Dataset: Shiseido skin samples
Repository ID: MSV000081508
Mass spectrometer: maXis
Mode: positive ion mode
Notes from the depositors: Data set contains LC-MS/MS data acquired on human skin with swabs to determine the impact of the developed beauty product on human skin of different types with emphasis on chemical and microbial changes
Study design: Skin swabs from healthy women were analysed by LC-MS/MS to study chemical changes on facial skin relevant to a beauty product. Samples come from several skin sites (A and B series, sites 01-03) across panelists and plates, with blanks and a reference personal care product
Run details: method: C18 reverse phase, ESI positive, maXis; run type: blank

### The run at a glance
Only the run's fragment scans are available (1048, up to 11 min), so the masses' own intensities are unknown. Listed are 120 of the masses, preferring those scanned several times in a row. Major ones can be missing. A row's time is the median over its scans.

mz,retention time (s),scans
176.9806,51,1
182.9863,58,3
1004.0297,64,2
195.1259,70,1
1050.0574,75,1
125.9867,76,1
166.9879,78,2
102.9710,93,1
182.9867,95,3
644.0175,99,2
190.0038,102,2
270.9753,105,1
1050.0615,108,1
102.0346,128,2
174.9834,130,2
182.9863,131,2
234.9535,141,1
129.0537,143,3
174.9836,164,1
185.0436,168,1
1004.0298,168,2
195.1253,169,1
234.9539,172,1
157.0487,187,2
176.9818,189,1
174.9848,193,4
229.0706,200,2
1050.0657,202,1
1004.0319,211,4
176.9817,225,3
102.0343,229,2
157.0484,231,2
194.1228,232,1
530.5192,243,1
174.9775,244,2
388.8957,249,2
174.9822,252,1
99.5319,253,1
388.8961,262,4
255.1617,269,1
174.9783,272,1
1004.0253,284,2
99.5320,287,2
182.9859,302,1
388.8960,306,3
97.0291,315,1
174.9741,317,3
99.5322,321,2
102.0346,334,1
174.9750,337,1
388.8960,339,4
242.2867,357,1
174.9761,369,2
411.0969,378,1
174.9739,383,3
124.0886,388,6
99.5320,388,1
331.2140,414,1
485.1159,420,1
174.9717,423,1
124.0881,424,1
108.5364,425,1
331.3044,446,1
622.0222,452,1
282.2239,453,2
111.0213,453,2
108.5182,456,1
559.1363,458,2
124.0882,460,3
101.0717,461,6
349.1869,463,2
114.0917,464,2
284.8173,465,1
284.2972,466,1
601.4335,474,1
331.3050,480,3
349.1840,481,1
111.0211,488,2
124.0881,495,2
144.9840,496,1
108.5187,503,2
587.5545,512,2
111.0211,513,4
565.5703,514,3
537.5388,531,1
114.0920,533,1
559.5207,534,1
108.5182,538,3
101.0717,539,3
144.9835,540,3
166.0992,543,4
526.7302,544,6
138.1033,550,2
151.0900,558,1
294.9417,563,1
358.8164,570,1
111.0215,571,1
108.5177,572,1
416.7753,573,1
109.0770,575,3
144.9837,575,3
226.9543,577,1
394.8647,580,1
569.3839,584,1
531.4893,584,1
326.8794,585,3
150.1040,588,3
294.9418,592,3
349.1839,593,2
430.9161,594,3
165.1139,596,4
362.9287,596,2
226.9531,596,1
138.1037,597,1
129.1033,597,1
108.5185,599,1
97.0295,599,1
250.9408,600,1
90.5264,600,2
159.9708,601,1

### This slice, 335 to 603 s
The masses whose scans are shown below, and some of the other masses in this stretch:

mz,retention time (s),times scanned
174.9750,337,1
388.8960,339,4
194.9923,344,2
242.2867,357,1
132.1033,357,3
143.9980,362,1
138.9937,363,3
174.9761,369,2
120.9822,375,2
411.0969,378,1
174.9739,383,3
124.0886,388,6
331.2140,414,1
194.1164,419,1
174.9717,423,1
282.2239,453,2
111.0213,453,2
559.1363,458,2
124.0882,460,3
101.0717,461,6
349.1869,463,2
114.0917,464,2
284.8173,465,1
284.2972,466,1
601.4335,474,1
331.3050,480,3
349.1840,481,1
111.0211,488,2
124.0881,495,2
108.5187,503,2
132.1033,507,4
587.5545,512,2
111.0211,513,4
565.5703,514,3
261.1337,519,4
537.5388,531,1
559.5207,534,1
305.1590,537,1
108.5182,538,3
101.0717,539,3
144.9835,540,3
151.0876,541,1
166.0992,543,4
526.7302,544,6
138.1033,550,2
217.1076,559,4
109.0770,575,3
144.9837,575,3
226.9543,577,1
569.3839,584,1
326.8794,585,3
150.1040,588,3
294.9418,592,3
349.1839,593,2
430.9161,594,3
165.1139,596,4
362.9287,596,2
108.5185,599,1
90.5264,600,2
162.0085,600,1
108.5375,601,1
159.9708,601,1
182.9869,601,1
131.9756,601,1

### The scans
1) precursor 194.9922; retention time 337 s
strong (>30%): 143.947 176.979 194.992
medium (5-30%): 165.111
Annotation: C6H4NaO6+; most likely C6H4O6 as [M+Na]+. No structure assigned. A better scan would help confirm this. (p = 0.73).
Ranked candidates for C6H4O6 [M+Na]+: Tetrahydroxyquinone, O=C1C(O)=C(O)C(=O)C(O)=C1O: 0.09 | 3-hydroxyfuran-2,4-dicarboxylic acid, O=C(O)c1coc(C(=O)O)c1O (in silico): 0.07 | not listed: 0.84

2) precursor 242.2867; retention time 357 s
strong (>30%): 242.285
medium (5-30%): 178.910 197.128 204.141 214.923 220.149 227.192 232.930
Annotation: Ion formula probably C16H36N+. A better scan would help confirm this.

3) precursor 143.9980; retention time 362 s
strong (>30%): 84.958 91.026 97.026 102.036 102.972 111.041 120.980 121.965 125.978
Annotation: Likely inorganic or metal-containing ion. A better scan would help confirm this. (p = 0.52)

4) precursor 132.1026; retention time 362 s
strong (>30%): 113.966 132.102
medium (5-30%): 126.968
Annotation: The ion is C6H14NO2+. A better scan would help confirm this.

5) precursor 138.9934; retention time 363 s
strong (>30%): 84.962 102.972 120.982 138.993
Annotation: Reads as calcium adduct ion (CaCH7O5+). (p = 0.79)

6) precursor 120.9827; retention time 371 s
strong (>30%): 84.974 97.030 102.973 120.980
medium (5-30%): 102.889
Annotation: Likely inorganic or metal-containing ion. (p = 0.80)

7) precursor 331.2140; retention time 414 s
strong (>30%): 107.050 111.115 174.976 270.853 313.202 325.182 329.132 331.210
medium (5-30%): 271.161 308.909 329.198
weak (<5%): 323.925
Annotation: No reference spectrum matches. No confident formula. Mass differences fit H2O to 313.202.

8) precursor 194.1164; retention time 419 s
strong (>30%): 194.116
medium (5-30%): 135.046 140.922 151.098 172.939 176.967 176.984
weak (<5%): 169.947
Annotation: Ion formula probably C11H16NO2+. A better scan would help confirm this.

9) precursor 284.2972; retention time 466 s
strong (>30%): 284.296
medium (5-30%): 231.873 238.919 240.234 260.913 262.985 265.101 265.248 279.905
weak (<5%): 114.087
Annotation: Ion formula probably C18H38NO+. A better scan would help confirm this.

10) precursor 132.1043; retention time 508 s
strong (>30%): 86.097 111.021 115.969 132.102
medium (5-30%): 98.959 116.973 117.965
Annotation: C6H14NO2+; most likely C6H13NO2 as [M+H]+. No structure assigned.

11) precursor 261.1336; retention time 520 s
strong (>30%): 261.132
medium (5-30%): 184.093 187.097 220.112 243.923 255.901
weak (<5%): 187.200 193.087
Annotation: Tentatively 1,2,3-tripropanoylglycerol, CCC(=O)OCC(COC(=O)CC)OC(=O)CC (C12H20O6, [M+H]+).

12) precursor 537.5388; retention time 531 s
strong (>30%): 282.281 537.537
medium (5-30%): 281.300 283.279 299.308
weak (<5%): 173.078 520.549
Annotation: [M+H]+ of C34H68N2O2; a weak lead is N-[2-(hexadecanoylamino)ethyl]hexadecanamide, CCCCCCCCCCCCCCCC(=O)NCCNC(=O)CCCCCCCCCCCCCCC or something close to it. (p = 0.59). Likely class: Fatty Acyls. A better scan would help confirm this.
Peak formulas, by exact mass: 282.281 = C18H36NO+ | 299.308 = C18H39N2O+ | 537.537 = C34H69N2O2+ precursor

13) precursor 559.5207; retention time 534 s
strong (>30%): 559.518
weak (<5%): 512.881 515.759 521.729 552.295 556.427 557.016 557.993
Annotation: Comes out with scan 12, and together they fit one molecule, C34H68N2O2, as [M+H]+ there and [M+Na]+ here. So this ion is probably C34H68N2NaO2+.

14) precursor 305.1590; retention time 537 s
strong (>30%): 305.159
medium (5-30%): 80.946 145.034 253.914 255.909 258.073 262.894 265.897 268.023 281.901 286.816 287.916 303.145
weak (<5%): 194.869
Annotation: Ion formula probably C12H26NaO7+. Another ion of the same compound would help confirm this.

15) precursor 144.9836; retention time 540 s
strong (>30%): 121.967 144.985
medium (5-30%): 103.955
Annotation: Ion formula probably C5H2N2NaS+. A better scan would help confirm this. Some main peaks are unassigned, so the spectrum may be mixed.

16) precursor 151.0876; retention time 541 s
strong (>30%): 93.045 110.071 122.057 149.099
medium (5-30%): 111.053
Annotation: Ion formula probably C8H11N2O+. A better scan would help confirm this.

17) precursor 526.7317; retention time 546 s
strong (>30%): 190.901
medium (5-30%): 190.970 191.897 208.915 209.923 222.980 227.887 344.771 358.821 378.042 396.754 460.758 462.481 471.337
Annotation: Likely inorganic or metal-containing ion. A better scan would help confirm this. (p = 0.69)

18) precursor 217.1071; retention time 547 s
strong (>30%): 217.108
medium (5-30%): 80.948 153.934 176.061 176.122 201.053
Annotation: Likely inorganic or metal-containing ion. A better scan would help confirm this. (p = 0.74)

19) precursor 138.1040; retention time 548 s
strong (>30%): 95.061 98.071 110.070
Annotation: C7H12N3+; most likely C7H11N3 as [M+H]+. No structure assigned. (p = 0.83).
Peak formulas, by exact mass: 95.061 = C5H7N2+ | 98.071 = C4H8N3+ | 110.070 = C5H8N3+
Ranked candidates for C7H11N3 [M+H]+: 1-cyclopropyl-5-methylpyrazol-3-amine, Cc1cc(N)nn1C1CC1: 0.08 | 1-cyclopropyl-3,5-dimethyl-1,2,4-triazole, Cc1nc(C)n(C2CC2)n1: 0.03 | not listed: 0.89

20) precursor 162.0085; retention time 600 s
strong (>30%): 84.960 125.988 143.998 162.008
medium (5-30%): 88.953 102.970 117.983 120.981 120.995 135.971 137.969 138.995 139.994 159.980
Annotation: Likely inorganic or metal-containing ion. (p = 0.80)

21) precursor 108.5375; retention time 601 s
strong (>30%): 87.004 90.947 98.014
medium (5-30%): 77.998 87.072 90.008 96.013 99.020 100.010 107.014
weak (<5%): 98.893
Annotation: Likely inorganic or metal-containing ion. A better scan would help confirm this. (p = 0.74)

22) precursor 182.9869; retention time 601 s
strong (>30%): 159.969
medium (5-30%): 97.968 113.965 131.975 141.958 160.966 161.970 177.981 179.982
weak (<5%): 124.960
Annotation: Likely inorganic or metal-containing ion. (p = 0.80)

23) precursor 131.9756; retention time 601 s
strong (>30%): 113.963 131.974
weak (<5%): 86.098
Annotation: Likely inorganic or metal-containing ion. (p = 0.80)

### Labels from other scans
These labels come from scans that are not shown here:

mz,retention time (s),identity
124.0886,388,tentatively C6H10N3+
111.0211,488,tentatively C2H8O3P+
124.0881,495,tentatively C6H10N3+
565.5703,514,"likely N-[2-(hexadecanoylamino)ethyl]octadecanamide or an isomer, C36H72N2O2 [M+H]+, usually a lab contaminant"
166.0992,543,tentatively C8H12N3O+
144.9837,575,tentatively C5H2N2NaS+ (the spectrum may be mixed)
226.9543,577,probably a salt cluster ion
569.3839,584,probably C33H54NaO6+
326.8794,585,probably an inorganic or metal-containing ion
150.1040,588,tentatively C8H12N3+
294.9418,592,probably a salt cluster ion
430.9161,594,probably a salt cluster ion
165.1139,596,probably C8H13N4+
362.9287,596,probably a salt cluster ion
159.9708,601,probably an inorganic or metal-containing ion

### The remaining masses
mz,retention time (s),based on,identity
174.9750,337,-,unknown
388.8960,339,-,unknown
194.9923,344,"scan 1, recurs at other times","probably C6H4O6 [M+Na]+ (perhaps background, or a peak's tail)"
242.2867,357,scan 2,tentatively C16H36N+
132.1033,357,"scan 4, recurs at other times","probably C6H14NO2+ (perhaps background, or a peak's tail)"
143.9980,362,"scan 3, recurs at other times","probably an inorganic or metal-containing ion (perhaps background, or a peak's tail)"
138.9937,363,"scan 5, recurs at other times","probably a calcium adduct ion (perhaps background, or a peak's tail)"
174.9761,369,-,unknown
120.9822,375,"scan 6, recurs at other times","probably an inorganic or metal-containing ion (perhaps background, or a peak's tail)"
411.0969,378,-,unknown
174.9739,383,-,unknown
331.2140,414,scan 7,unknown
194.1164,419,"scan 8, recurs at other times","tentatively C11H16NO2+ (perhaps background, or a peak's tail)"
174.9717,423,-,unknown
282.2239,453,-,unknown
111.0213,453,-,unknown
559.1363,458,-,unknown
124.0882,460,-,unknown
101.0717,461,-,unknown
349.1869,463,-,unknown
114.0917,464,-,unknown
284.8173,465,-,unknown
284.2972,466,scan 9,tentatively C18H38NO+
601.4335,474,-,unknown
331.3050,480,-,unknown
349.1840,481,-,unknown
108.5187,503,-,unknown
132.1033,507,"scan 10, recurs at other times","probably C6H13NO2 [M+H]+ (perhaps background, or a peak's tail)"
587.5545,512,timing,"probably [M+Na]+ of the molecule that gives 565.5703 (likely N-[2-(hexadecanoylamino)ethyl]octadecanamide or an isomer), usually a lab contaminant"
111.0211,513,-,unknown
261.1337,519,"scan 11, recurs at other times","tentatively 1,2,3-tripropanoylglycerol, C12H20O6 [M+H]+ (perhaps background, or a peak's tail)"
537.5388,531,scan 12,"tentatively N-[2-(hexadecanoylamino)ethyl]hexadecanamide or an isomer, C34H68N2O2 [M+H]+, usually a lab contaminant"
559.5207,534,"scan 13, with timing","probably [M+Na]+ of the molecule that gives 537.5388 (tentatively N-[2-(hexadecanoylamino)ethyl]hexadecanamide or an isomer), usually a lab contaminant"
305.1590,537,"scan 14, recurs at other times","tentatively C12H26NaO7+ (perhaps background, or a peak's tail)"
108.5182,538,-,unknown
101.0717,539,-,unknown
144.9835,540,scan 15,tentatively C5H2N2NaS+ (the spectrum may be mixed)
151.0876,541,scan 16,tentatively C8H11N2O+
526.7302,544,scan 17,probably an inorganic or metal-containing ion
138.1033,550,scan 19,probably C7H11N3 [M+H]+
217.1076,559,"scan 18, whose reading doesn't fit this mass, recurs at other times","unknown (perhaps background, or a peak's tail)"
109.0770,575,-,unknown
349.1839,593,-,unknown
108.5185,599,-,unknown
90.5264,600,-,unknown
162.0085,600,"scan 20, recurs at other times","probably an inorganic or metal-containing ion (perhaps background, or a peak's tail)"
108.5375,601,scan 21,probably an inorganic or metal-containing ion
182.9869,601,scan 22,probably an inorganic or metal-containing ion
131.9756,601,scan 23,probably an inorganic or metal-containing ion

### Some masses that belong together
- At 514 s, 2 masses probably come from one molecule, likely N-[2-(hexadecanoylamino)ethyl]octadecanamide or an isomer (C36H72N2O2), usually a lab contaminant: 565.5703 [M+H]+ and 587.5545 [M+Na]+.
- At 531 s, 2 masses probably come from one molecule, tentatively N-[2-(hexadecanoylamino)ethyl]hexadecanamide or an isomer (C34H68N2O2), usually a lab contaminant: 537.5388 [M+H]+ and 559.5207 [M+Na]+.